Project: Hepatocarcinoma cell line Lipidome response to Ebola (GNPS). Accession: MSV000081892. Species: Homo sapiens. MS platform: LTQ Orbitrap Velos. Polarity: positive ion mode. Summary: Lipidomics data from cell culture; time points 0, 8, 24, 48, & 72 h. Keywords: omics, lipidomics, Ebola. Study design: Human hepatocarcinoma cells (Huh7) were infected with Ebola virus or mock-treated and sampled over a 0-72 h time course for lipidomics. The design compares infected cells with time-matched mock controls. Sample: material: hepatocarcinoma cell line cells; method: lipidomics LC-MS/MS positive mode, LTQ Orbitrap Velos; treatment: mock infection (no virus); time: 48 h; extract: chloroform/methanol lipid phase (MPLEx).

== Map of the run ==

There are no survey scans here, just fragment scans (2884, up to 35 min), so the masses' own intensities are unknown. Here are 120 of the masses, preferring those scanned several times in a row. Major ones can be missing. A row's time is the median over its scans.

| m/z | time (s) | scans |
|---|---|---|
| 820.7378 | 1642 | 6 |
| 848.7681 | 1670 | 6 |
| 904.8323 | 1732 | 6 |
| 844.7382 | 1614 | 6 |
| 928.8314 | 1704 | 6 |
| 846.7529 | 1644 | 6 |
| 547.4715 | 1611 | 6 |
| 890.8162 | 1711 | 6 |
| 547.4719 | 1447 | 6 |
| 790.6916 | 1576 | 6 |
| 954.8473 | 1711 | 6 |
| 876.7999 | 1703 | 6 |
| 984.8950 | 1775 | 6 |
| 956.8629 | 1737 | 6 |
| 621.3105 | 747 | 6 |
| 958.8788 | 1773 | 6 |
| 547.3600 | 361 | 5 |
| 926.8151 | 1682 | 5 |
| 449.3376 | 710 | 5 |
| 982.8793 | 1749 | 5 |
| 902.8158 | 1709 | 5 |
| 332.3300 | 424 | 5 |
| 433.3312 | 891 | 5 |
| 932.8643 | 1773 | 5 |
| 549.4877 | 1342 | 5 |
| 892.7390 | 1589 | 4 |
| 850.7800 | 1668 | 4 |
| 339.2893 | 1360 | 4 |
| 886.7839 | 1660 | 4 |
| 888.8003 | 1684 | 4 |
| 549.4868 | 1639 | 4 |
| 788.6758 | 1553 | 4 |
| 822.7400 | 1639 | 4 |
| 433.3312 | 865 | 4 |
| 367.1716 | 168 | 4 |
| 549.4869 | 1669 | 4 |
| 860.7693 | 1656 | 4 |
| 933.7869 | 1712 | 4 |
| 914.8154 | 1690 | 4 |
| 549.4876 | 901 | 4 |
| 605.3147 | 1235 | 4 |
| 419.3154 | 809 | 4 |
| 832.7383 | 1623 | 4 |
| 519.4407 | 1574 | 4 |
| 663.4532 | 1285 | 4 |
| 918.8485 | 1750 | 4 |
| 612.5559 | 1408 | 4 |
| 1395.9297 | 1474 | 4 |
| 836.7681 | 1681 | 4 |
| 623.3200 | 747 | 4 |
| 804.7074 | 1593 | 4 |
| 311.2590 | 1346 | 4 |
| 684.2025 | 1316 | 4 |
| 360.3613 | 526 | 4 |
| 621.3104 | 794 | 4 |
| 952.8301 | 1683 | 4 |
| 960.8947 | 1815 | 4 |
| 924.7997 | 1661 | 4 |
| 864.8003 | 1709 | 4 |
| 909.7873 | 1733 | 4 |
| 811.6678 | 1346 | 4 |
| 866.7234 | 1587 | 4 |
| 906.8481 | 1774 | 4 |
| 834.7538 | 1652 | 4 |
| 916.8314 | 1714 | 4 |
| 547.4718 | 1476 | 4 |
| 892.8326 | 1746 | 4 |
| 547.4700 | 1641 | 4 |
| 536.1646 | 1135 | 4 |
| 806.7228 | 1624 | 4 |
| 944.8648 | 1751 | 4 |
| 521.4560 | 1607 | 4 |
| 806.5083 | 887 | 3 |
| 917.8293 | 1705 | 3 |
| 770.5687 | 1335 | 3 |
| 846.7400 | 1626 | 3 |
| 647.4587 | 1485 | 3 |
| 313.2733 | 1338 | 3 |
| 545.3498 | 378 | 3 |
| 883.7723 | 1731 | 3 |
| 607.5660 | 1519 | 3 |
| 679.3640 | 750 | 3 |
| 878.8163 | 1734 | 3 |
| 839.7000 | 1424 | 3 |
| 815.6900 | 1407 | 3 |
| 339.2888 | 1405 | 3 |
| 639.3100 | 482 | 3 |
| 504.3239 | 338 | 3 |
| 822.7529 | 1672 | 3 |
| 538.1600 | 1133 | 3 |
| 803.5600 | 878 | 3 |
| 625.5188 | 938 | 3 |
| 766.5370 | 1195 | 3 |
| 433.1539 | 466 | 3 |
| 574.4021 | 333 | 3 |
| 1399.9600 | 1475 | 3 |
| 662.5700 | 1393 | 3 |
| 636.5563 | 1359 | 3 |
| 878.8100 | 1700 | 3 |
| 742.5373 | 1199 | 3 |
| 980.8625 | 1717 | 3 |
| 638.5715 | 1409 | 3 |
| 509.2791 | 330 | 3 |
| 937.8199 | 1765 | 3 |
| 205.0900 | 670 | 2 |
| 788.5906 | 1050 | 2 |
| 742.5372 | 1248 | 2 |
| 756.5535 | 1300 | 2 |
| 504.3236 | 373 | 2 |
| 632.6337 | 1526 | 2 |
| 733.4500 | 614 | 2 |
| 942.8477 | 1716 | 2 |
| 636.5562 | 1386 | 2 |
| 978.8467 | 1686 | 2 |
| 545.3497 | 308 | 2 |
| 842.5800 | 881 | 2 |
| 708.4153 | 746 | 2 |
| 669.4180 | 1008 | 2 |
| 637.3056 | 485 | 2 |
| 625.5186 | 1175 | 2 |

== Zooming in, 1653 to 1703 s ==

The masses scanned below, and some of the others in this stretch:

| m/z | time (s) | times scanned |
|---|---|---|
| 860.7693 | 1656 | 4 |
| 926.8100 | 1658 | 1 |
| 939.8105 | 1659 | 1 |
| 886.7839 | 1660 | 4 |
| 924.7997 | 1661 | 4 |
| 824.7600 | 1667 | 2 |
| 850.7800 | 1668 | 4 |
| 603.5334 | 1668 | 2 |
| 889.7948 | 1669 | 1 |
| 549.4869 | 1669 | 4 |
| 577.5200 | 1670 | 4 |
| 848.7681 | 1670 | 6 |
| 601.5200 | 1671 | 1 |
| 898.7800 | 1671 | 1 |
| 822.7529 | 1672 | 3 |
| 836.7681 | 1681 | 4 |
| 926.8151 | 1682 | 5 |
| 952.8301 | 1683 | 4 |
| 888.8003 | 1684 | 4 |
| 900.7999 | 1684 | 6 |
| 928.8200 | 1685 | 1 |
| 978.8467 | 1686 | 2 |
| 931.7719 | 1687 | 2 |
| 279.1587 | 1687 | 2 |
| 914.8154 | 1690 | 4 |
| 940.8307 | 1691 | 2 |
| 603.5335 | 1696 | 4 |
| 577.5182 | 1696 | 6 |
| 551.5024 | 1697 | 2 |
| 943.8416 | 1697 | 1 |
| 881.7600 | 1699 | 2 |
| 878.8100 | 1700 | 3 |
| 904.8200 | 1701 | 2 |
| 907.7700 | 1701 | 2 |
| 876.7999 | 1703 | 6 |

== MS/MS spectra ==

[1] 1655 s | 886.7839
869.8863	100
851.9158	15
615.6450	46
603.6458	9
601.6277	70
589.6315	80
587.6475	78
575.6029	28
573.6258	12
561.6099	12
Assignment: Ion formula probably C56H104NO6+. (p = 0.81).
Peak assignments: 615.6450 C43H83O+; 603.6458 C42H83O+; 601.6277 C42H81O+; 589.6315 C41H81O+; 587.6475 C42H83+

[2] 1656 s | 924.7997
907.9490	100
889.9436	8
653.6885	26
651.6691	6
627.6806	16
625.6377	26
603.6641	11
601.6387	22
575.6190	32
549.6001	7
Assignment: Ion formula probably C59H106NO6+.

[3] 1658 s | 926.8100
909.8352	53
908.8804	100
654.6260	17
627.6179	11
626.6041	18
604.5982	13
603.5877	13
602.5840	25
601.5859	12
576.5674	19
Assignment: Ion formula probably C59H106NO6+. What was isolated is the M+2 isotope of that ion.

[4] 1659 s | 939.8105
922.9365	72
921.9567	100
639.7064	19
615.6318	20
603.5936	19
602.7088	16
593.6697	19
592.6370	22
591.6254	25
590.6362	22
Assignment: Ion formula probably C59H107N2O6+. Another ion of the same compound would help confirm this.

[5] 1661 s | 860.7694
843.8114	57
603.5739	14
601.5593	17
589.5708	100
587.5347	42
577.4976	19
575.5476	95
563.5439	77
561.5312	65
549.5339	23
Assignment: Ion formula probably C54H102NO6+.

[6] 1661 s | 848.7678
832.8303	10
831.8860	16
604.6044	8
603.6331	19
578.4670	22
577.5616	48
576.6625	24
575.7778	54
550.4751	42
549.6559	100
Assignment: Ion formula probably C53H102NO6+. This scan alone may not settle the call.

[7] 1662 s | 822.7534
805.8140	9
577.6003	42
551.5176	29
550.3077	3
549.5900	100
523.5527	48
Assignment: Ion formula probably C51H100NO6+. This scan alone may not settle the call.

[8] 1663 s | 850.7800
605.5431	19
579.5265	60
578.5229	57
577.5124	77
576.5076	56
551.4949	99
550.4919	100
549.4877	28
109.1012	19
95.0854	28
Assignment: Ion formula probably C53H102NO6+. What was isolated is the M+2 isotope of that ion.

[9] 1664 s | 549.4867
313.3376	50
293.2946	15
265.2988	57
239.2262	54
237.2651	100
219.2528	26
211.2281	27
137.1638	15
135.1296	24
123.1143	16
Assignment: The ion is C35H65O4+. This scan alone may not settle the call. Some main peaks are unassigned, so the spectrum may be mixed.

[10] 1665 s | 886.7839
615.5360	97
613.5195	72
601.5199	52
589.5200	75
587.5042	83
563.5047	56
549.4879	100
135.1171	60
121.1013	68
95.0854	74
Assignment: triacylglycerol; TG 53:4; C56H100O6; [M+NH4]+.
Peak assignments: 615.5360 C40H71O4+; 613.5195 C40H69O4+; 601.5199 C39H69O4+; 589.5200 C38H69O4+; 587.5042 C38H67O4+; 563.5047 C36H67O4+; 549.4879 C35H65O4+; 135.1171 C10H15+; 121.1013 C9H13+; 95.0854 C7H11+

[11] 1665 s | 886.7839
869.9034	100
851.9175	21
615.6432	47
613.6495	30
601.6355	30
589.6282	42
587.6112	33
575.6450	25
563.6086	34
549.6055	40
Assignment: Ion formula probably C56H104NO6+.

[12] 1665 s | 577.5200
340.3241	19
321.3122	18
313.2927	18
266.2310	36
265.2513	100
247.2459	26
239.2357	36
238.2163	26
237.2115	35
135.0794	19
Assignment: Ion formula probably C37H69O4+. This scan alone may not settle the call.

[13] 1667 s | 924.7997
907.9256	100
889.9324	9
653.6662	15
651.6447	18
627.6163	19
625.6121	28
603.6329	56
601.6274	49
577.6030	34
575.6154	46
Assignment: Ion formula probably C59H106NO6+. (p = 0.85). Likely class: Glycerolipids.
Peak assignments: 651.6447 C46H83O+; 625.6121 C40H81O4+; 601.6274 C42H81O+; 575.6154 C40H79O+

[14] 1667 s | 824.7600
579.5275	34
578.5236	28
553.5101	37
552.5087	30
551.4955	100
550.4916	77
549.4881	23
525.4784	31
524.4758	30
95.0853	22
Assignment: Small ions: 95.0853 C7H11+.

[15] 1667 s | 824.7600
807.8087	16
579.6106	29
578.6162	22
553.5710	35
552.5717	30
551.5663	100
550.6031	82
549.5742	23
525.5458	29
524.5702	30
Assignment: Ion formula probably C51H100NO6+. What was isolated is the M+2 isotope of that ion. (p = 0.56)

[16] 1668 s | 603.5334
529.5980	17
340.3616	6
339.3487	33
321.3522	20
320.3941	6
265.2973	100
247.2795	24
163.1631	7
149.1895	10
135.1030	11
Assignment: The ion is C39H71O4+. This scan alone may not settle the call.

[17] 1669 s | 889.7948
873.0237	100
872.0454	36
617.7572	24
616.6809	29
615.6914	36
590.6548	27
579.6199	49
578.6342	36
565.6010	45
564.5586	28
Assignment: The ion is C55H105N2O6+. Another ion of the same compound would help confirm this.

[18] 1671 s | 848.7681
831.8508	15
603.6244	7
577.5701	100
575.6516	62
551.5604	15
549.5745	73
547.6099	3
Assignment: The ion is C53H102NO6+. This scan alone may not settle the call.

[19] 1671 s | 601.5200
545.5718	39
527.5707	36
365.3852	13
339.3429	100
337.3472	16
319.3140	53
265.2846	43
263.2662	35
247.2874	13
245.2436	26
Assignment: Ion formula probably C39H69O4+. This scan alone may not settle the call. Some main peaks are unassigned, so the spectrum may be mixed.

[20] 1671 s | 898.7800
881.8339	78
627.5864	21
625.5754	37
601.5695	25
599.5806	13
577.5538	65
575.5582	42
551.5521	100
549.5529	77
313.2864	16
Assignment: Ion formula probably C57H104NO6+. This scan alone may not settle the call.

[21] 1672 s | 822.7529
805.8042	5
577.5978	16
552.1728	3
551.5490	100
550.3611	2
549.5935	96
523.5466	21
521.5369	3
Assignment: The ion is C51H100NO6+. This scan alone may not settle the call.

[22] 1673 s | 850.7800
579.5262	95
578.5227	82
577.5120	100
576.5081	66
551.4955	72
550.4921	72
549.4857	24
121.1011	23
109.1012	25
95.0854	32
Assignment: Ion formula probably C53H102NO6+. What was isolated is the M+2 isotope of that ion.

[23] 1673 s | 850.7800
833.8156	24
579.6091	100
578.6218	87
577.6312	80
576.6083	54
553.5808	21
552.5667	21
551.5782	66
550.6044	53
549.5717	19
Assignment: Ion formula probably C53H102NO6+. What was isolated is the M+2 isotope of that ion. (p = 0.61)

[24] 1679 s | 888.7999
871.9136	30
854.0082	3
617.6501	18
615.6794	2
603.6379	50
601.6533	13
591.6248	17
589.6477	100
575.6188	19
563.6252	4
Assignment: Ion formula probably C56H106NO6+. This scan alone may not settle the call.

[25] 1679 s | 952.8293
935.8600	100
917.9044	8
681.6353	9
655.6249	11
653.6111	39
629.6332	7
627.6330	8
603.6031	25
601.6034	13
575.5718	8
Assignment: Ion formula probably C61H110NO6+. This scan alone may not settle the call. Some main peaks are unassigned, so the spectrum may be mixed.

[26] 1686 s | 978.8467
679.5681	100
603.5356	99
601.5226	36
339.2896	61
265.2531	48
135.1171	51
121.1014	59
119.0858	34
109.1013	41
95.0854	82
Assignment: The ion is C63H112NO6+. (p = 1.00). Likely class: Glycerolipids.
Peak assignments: 679.5681 C45H75O4+; 603.5356 C39H71O4+; 339.2896 C21H39O3+; 265.2531 C18H33O+; 135.1171 C10H15+; 121.1014 C9H13+; 119.0858 C9H11+; 109.1013 C8H13+; 95.0854 C7H11+

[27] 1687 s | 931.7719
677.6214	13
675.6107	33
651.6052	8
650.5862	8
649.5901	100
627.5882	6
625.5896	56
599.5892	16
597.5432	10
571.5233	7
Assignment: Ion C59H104NaO6+, likely [M+Na]+ of C59H104O6; structure open. (p = 0.87). Likely class: Glycerolipids. This scan alone may not settle the call.
Peak assignments: 675.6107 C47H79O2+; 651.6052 C43H80NaO2+; 627.5882 C46H75+; 625.5896 C41H78NaO2+

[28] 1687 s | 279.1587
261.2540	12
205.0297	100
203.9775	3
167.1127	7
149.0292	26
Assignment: The ion is C16H23O4+. This scan alone may not settle the call. Some main peaks are unassigned, so the spectrum may be mixed.

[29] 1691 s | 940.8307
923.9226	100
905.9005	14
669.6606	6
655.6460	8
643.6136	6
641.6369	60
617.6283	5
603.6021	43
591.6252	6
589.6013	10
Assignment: Ion formula probably C60H110NO6+. Some main peaks are unassigned, so the spectrum may be mixed.

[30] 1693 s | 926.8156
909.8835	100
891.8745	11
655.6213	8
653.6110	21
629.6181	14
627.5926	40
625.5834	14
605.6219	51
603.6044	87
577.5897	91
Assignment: Elutes with scan 27, and together they fit one molecule, C59H104O6, as [M+Na]+ there and [M+NH4]+ here. That would make the ion C59H108NO6+.

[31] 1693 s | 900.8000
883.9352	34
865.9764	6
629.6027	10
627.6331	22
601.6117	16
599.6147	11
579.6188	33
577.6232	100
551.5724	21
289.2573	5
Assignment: Ion formula probably C57H106NO6+.

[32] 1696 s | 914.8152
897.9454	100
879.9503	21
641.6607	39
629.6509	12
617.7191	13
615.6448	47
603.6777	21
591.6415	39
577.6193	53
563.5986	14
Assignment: Ion formula probably C58H108NO6+.

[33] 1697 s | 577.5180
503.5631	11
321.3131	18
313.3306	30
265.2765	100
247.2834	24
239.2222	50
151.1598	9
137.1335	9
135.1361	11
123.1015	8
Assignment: The ion is C37H69O4+. This scan alone may not settle the call. Some main peaks are unassigned, so the spectrum may be mixed.

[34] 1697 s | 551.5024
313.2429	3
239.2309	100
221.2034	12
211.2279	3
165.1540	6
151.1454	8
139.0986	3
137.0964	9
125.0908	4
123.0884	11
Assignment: Ion formula probably C35H67O4+.

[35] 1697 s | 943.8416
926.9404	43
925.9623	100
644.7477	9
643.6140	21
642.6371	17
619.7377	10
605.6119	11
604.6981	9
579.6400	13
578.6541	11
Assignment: Ion formula probably C59H111N2O6+. Another ion of the same compound would help confirm this. Some main peaks are unassigned, so the spectrum may be mixed.

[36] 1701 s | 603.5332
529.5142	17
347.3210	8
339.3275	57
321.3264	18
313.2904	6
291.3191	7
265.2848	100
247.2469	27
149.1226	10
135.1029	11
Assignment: Ion formula probably C39H71O4+.

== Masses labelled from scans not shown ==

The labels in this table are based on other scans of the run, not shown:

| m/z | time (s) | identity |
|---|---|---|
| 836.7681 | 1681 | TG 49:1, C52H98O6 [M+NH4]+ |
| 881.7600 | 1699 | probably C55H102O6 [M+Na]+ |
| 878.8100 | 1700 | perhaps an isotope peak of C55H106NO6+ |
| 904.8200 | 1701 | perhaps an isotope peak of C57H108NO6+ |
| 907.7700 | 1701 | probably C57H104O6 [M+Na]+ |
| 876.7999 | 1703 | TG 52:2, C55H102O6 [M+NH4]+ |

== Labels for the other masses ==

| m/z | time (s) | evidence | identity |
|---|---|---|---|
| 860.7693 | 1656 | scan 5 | tentatively C54H102NO6+ |
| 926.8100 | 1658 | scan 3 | perhaps an isotope peak of C59H106NO6+ |
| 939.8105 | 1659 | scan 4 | tentatively C59H107N2O6+ |
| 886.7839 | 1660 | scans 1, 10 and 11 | TG 53:4, C56H100O6 [M+NH4]+ |
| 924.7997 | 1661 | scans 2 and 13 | tentatively C59H106NO6+ |
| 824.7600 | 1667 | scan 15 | perhaps an isotope peak of C51H100NO6+ |
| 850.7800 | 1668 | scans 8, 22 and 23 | perhaps an isotope peak of C53H102NO6+ |
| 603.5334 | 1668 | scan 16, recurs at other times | probably C39H71O4+ (perhaps background, or a peak's tail) |
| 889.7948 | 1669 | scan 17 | probably C55H105N2O6+ |
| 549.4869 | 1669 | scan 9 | probably C35H65O4+ (the spectrum may be mixed) |
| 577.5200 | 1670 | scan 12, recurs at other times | tentatively C37H69O4+ (perhaps background, or a peak's tail) |
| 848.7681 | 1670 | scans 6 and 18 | tentatively C53H102NO6+ |
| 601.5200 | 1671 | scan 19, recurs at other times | tentatively C39H69O4+ (the spectrum may be mixed) (perhaps background, or a peak's tail) |
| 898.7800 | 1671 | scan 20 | tentatively C57H104NO6+ |
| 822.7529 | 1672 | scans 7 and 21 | tentatively C51H100NO6+ |
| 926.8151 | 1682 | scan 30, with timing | probably [M+NH4]+ of the molecule that gives 931.7719 (C59H104O6) |
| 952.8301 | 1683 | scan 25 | tentatively C61H110NO6+ (the spectrum may be mixed) |
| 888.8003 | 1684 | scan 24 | tentatively C56H106NO6+ |
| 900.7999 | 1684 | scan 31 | tentatively C57H106NO6+ |
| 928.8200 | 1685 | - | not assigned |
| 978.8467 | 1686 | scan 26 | C63H112NO6+ |
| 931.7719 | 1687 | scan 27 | probably C59H104O6 [M+Na]+ |
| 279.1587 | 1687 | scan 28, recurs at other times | probably C16H23O4+ (the spectrum may be mixed) (perhaps background, or a peak's tail) |
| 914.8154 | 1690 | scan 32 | tentatively C58H108NO6+ |
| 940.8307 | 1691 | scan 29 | tentatively C60H110NO6+ (the spectrum may be mixed) |
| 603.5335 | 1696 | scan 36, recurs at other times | tentatively C39H71O4+ (perhaps background, or a peak's tail) |
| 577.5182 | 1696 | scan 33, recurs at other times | probably C37H69O4+ (the spectrum may be mixed) (perhaps background, or a peak's tail) |
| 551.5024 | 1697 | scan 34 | tentatively C35H67O4+ |
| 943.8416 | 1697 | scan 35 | tentatively C59H111N2O6+ (the spectrum may be mixed) |

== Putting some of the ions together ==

- At 1687 s, 2 masses probably come from one molecule, C59H104O6: 931.7719 [M+Na]+ and 926.8151 [M+NH4]+.